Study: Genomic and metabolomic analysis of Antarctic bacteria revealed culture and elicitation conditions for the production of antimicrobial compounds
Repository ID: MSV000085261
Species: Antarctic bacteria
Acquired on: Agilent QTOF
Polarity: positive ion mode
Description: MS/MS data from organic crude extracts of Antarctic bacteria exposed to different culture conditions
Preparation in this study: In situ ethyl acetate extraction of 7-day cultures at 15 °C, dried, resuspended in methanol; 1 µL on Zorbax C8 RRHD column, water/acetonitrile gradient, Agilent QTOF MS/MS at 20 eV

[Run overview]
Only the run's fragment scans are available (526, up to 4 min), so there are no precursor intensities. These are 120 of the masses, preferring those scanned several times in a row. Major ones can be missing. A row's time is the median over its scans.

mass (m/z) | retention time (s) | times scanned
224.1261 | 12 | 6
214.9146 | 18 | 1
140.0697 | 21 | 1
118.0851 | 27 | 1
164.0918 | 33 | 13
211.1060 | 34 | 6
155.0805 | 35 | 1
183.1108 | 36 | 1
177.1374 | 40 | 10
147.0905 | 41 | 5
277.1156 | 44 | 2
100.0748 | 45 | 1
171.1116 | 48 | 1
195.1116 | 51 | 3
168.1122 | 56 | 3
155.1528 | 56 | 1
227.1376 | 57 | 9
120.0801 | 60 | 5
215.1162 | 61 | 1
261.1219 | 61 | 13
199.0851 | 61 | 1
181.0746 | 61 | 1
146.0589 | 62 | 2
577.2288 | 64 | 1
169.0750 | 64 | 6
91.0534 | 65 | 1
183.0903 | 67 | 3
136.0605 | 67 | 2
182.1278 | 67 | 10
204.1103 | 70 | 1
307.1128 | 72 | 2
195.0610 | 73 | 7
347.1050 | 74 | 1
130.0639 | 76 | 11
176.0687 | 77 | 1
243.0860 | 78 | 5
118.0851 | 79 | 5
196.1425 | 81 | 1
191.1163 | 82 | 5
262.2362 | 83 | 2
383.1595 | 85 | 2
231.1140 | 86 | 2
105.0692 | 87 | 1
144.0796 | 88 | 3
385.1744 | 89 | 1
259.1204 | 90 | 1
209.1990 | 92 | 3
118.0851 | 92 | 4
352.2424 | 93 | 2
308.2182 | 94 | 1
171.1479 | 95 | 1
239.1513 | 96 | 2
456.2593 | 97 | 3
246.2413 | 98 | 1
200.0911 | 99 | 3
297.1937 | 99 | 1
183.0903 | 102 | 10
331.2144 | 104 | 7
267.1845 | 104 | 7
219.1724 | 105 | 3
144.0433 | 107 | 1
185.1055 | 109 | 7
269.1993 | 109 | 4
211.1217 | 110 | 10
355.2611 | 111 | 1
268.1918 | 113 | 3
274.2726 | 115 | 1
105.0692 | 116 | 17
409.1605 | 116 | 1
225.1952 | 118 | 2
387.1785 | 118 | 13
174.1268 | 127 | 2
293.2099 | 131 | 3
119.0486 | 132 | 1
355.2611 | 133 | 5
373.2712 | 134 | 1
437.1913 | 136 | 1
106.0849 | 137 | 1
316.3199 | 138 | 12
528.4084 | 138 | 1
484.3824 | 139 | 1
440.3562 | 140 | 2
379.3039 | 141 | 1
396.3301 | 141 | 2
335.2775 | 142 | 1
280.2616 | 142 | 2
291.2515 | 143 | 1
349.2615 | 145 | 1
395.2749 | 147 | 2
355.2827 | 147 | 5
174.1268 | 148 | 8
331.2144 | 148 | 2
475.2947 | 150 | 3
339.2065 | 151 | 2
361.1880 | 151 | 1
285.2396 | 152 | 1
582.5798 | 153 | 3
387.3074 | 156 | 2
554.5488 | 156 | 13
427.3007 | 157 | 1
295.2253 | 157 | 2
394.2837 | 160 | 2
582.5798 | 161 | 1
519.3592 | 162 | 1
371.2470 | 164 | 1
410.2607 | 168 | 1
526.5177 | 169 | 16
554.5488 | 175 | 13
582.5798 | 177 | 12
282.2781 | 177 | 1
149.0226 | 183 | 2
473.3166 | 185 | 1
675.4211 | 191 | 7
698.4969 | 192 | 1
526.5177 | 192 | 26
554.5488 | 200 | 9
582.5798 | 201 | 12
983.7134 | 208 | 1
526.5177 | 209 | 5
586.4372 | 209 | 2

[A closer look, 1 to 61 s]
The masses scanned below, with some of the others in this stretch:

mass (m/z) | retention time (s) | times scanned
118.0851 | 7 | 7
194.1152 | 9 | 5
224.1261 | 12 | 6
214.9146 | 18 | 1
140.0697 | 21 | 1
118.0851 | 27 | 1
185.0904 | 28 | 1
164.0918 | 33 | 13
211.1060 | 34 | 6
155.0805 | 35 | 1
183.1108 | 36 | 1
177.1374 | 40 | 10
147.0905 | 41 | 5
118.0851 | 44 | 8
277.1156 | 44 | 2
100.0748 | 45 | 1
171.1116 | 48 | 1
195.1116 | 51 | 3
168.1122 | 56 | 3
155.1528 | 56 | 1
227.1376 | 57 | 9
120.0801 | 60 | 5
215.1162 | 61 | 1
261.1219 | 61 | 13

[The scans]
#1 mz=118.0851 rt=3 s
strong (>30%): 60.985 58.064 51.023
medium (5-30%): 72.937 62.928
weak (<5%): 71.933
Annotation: Ion formula C5H12NO2+; adduct and structure open.
Peaks:
- 58.064 C3H8N+ loss of C2H4O2
- 51.023 C4H3+

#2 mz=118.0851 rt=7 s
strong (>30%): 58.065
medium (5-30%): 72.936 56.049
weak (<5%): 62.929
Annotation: Ion formula C5H12NO2+; adduct and structure open.
Peaks:
- 58.065 C3H8N+ loss of C2H4O2
- 56.049 C3H6N+ loss of C2H6O2

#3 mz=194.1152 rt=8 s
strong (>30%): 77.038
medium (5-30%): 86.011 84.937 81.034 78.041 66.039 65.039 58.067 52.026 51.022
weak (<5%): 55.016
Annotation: Ion formula C11H16NO2+; adduct and structure open.
Peaks:
- 81.034 C5H5O+
- 77.038 C6H5+
- 65.039 C5H5+
- 51.022 C4H3+

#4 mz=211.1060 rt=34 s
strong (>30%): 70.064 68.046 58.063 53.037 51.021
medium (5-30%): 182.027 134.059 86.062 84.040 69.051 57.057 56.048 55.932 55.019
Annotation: Tentative composition C10H15N2O3+. A better scan would help confirm this. Much of the strong signal is not assigned to this ion.

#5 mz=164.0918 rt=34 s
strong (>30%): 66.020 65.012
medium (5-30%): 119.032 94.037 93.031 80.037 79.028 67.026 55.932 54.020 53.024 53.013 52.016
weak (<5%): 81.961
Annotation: [M+H]+ of C7H9N5, probably 6-dimethylaminopurine, CN(C)c1ncnc2nc[nH]c12.
Peaks:
- 79.028 C4H3N2+ loss of C3H7N3
- 65.012 C3HN2+ loss of C4H9N3
- 53.013 C2HN2+
Chance of each structure for C7H9N5 [M+H]+:
- 6-dimethylaminopurine, CN(C)c1ncnc2nc[nH]c12, p=88%
- not listed, p=12%

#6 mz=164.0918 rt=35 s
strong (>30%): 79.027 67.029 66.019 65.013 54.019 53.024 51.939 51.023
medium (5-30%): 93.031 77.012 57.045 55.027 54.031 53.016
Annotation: [M+H]+ of C7H9N5, probably 6-dimethylaminopurine, CN(C)c1ncnc2nc[nH]c12.
Peaks:
- 77.012 C4HN2+ loss of C3H9N3
- 67.029 C3H3N2+ loss of C4H7N3
- 65.013 C3HN2+ loss of C4H9N3
- 57.045 C2H5N2+
- 55.027 C2H3N2+
- 51.023 C4H3+
Chance of each structure for C7H9N5 [M+H]+:
- 6-dimethylaminopurine, CN(C)c1ncnc2nc[nH]c12, p=83%
- not listed, p=17%

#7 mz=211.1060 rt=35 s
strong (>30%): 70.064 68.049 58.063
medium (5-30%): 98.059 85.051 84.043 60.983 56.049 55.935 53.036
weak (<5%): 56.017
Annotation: Tentative composition C10H15N2O3+.
Peaks:
- 98.059 C5H8NO+
- 84.043 C4H6NO+
- 70.064 C4H8N+
- 68.049 C4H6N+
- 58.063 C3H8N+
- 56.049 C3H6N+

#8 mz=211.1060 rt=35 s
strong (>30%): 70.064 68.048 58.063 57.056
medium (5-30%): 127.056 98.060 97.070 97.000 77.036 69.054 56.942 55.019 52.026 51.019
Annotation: Tentative composition C10H15N2O3+. Another ion of the same compound would help confirm this.
Peaks:
- 98.060 C5H8NO+
- 70.064 C4H8N+
- 68.048 C4H6N+
- 55.019 C3H3O+

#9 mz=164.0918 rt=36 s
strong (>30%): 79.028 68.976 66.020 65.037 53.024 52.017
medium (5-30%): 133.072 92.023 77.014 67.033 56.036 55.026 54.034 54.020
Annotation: C7H10N5+; most likely C7H9N5 as [M+H]+. No structure assigned.
Peaks:
- 92.023 C4H2N3+ loss of C3H8N2
- 79.028 C4H3N2+ loss of C3H7N3
- 77.014 C4HN2+ loss of C3H9N3
- 54.034 C3H4N+
- 52.017 C3H2N+
Chance of each structure:
- 6-dimethylaminopurine, CN(C)c1ncnc2nc[nH]c12 as [M+H]+, p=29%
- 3,9-dimethyladenine, Cn1cnc2c(N)nc[n+](C)c21 as [M]+, p=3%
- not listed, p=68%

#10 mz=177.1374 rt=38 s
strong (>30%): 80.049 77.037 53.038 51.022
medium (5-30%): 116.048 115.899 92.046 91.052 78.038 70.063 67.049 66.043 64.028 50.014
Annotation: Ion formula C11H17N2+; adduct and structure open.
Peaks:
- 80.049 C5H6N+ loss of C6H11N
- 77.037 C6H5+
- 70.063 C4H8N+
- 53.038 C4H5+
- 51.022 C4H3+

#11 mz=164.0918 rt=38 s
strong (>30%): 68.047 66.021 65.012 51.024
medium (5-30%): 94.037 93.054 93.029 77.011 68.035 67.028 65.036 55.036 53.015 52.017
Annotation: Tentative composition C7H10N5+.
Peaks:
- 67.028 C3H3N2+ loss of C4H7N3
- 65.012 C3HN2+ loss of C4H9N3
- 53.015 C2HN2+
- 52.017 C3H2N+
- 51.024 C4H3+
Chance of each structure for C7H9N5 [M+H]+:
- 6-dimethylaminopurine, CN(C)c1ncnc2nc[nH]c12, p=37%
- not listed, p=63%

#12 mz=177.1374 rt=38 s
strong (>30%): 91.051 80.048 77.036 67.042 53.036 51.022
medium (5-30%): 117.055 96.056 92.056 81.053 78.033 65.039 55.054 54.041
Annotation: C11H17N2+; most likely C11H16N2 as [M+H]+. No structure assigned. A better scan would help confirm this.
Peaks:
- 80.048 C5H6N+ loss of C6H11N
- 78.033 C5H4N+ loss of C6H13N
- 65.039 C5H5+
- 55.054 C4H7+
- 51.022 C4H3+

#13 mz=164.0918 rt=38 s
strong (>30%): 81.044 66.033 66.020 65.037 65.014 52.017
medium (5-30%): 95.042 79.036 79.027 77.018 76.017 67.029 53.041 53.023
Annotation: Tentative composition C7H10N5+.
Peaks:
- 81.044 C4H5N2+ loss of C3H5N3
- 67.029 C3H3N2+ loss of C4H7N3
- 66.033 C4H4N+ loss of C3H6N4
- 65.014 C3HN2+ loss of C4H9N3
- 52.017 C3H2N+

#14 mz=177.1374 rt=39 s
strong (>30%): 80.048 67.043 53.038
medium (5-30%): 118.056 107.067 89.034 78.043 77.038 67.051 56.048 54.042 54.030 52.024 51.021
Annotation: C11H17N2+; most likely C11H16N2 as [M+H]+. No structure assigned. A better scan would help confirm this.
Peaks:
- 80.048 C5H6N+ loss of C6H11N
- 77.038 C6H5+
- 56.048 C3H6N+
- 53.038 C4H5+

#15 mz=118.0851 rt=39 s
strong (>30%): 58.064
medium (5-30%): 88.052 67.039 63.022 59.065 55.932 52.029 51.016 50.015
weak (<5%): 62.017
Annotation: Ion formula C5H12NO2+; adduct and structure open. A better scan would help confirm this.
Peaks:
- 58.064 C3H8N+ loss of C2H4O2

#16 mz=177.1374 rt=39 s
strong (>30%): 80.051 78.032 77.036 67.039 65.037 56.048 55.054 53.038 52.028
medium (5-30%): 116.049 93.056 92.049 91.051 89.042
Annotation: C11H17N2+; most likely C11H16N2 as [M+H]+. No structure assigned. Much of the strong signal is not assigned to this ion.

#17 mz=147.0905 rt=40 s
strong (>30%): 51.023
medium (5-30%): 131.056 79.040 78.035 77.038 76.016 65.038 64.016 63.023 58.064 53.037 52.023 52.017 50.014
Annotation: C9H11N2+; most likely C9H10N2 as [M+H]+. No structure assigned.
Peaks:
- 77.038 C6H5+ loss of C3H6N2
- 65.038 C5H5+ loss of C4H6N2
- 63.023 C5H3+ loss of C4H8N2
- 58.064 C3H8N+ loss of C6H3N
- 53.037 C4H5+ loss of C5H6N2
- 52.017 C3H2N+ loss of C6H9N
- 51.023 C4H3+ loss of C5H8N2
Chance of each structure for C9H10N2 [M+H]+:
- Dimethylbenzimidazole, Cc1cc2nc[nH]c2cc1C, p=50%
- 1,3-Dimethylpyrrolo[1,2-a]pyrazine, Cc1cn2cccc2c(C)n1, p=6%
- 3,4-Dimethylpyrrolo[1,2-a]pyrazine, Cc1ncc2cccn2c1C, p=5%
- not listed, p=39%

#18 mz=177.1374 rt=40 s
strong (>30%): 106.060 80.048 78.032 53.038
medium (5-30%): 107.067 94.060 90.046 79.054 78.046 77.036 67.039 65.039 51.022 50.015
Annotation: C11H17N2+; most likely C11H16N2 as [M+H]+. No structure assigned.
Peaks:
- 80.048 C5H6N+ loss of C6H11N
- 79.054 C6H7+ loss of C5H10N2
- 78.032 C5H4N+ loss of C6H13N
- 65.039 C5H5+
- 53.038 C4H5+
- 51.022 C4H3+

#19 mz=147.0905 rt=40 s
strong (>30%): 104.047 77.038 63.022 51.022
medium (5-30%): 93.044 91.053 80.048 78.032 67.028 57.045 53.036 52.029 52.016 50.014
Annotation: C9H11N2+; most likely C9H10N2 as [M+H]+. No structure assigned.
Peaks:
- 93.044 C5H5N2+ loss of C4H6
- 91.053 C7H7+ loss of C2H4N2
- 80.048 C5H6N+ loss of C4H5N
- 78.032 C5H4N+ loss of C4H7N
- 77.038 C6H5+ loss of C3H6N2
- 67.028 C3H3N2+ loss of C6H8
- 63.022 C5H3+ loss of C4H8N2
- 57.045 C2H5N2+ loss of C7H6
- 51.022 C4H3+ loss of C5H8N2
Chance of each structure for C9H10N2 [M+H]+:
- Dimethylbenzimidazole, Cc1cc2nc[nH]c2cc1C, p=12%
- not listed, p=88%

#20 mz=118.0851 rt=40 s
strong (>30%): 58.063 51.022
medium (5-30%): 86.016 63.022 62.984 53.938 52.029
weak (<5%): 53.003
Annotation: Ion formula C5H12NO2+; adduct and structure open. A better scan would help confirm this. Much of the strong signal is not assigned to this ion.

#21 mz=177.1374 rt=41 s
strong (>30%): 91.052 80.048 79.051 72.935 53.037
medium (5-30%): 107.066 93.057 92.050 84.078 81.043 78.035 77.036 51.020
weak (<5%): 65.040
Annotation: C11H17N2+; most likely C11H16N2 as [M+H]+. No structure assigned. A better scan would help confirm this.
Peaks:
- 92.050 C6H6N+ loss of C5H11N
- 81.043 C4H5N2+ loss of C7H12
- 80.048 C5H6N+ loss of C6H11N
- 78.035 C5H4N+ loss of C6H13N
- 65.040 C5H5+
- 53.037 C4H5+
Chance of each structure for C11H16N2 [M+H]+:
- 1-Benzylpiperazine, c1ccc(CN2CCNCC2)cc1, p=11%
- not listed, p=89%

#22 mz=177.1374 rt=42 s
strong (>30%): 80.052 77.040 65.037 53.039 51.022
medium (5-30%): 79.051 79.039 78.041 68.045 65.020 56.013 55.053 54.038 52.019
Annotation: C11H17N2+; most likely C11H16N2 as [M+H]+. No structure assigned.
Peaks:
- 77.040 C6H5+
- 65.037 C5H5+
- 55.053 C4H7+
- 53.039 C4H5+
- 52.019 C3H2N+
- 51.022 C4H3+

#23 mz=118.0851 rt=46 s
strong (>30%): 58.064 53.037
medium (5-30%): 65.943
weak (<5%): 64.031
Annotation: Ion formula C5H12NO2+; adduct and structure open.
Peaks:
- 58.064 C3H8N+ loss of C2H4O2
- 53.037 C4H5+

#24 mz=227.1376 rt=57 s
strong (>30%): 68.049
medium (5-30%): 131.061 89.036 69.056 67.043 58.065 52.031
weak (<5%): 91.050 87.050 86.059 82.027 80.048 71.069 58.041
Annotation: C11H19N2O3+; most likely C11H18N2O3 as [M+H]+. No structure assigned.
Peaks:
- 131.061 C8H7N2+
- 91.050 C2H7N2O2+
- 68.049 C4H6N+
- 58.065 C3H8N+
Chance of each structure for C11H18N2O3 [M+H]+:
- CC(C)CC1NC(=O)C2C(O)CCN2C1=O, p=10%
- cyclo(L-Leu-L-4-Hyp), CC(C)CC1NC(=O)C2CC(O)CN2C1=O, p=9%
- CCC(C)C1NC(=O)C2C(O)CCN2C1=O, p=6%
- CCC(C)C1NC(=O)C2CC(O)CN2C1=O, p=4%
- not listed, p=71%

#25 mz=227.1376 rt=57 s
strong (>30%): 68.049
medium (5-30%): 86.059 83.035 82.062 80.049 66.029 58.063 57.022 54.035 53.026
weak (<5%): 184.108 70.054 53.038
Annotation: C11H19N2O3+; most likely C11H18N2O3 as [M+H]+. No structure assigned.
Peaks:
- 86.059 C4H8NO+
- 80.049 C5H6N+
- 68.049 C4H6N+
- 54.035 C3H4N+
Chance of each structure for C11H18N2O3 [M+H]+:
- CC(C)CC1NC(=O)C2C(O)CCN2C1=O, p=10%
- cyclo(L-Leu-L-4-Hyp), CC(C)CC1NC(=O)C2CC(O)CN2C1=O, p=9%
- CCC(C)C1NC(=O)C2C(O)CCN2C1=O, p=6%
- CCC(C)C1NC(=O)C2CC(O)CN2C1=O, p=4%
- not listed, p=71%

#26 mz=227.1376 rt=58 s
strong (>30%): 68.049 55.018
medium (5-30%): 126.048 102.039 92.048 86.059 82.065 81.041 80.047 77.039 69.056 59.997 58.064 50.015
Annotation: C11H19N2O3+; most likely C11H18N2O3 as [M+H]+. No structure assigned.
Peaks:
- 92.048 C6H6N+
- 86.059 C4H8NO+
- 82.065 C5H8N+
- 77.039 C6H5+
- 68.049 C4H6N+
- 58.064 C3H8N+
- 55.018 C3H3O+

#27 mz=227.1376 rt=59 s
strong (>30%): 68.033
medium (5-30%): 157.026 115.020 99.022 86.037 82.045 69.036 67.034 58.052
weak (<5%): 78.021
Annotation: Tentative composition C11H19N2O3+. A better scan would help confirm this.

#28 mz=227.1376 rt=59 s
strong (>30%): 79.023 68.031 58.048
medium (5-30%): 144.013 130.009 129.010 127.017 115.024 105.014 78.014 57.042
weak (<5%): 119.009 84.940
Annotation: Tentative composition C11H19N2O3+. A better scan would help confirm this. Much of the strong signal is not assigned to this ion.

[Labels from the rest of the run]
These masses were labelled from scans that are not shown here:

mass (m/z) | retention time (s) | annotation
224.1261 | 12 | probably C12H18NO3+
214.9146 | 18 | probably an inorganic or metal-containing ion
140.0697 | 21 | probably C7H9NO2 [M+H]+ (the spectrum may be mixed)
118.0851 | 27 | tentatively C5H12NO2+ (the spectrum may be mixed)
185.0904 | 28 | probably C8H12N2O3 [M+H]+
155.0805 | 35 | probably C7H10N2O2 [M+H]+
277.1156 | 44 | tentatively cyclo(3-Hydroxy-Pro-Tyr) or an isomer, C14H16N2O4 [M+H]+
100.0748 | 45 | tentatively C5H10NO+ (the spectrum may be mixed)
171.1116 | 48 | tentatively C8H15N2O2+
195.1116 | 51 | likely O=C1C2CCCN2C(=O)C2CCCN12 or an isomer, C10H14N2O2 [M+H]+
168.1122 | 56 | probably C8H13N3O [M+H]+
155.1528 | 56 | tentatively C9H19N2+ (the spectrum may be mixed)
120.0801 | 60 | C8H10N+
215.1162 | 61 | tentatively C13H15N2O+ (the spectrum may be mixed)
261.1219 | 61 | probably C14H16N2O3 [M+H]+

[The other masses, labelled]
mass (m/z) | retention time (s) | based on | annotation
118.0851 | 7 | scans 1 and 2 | C5H12NO2+
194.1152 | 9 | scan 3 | C11H16NO2+
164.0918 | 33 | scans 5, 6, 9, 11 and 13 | likely 6-dimethylaminopurine, C7H9N5 [M+H]+
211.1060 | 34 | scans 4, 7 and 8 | tentatively C10H15N2O3+ (the spectrum may be mixed)
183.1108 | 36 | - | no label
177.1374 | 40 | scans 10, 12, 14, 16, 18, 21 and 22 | probably C11H16N2 [M+H]+
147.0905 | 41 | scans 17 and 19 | probably C9H10N2 [M+H]+
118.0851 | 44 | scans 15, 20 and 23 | probably C5H12NO2+
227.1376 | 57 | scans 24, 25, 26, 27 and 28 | probably C11H18N2O3 [M+H]+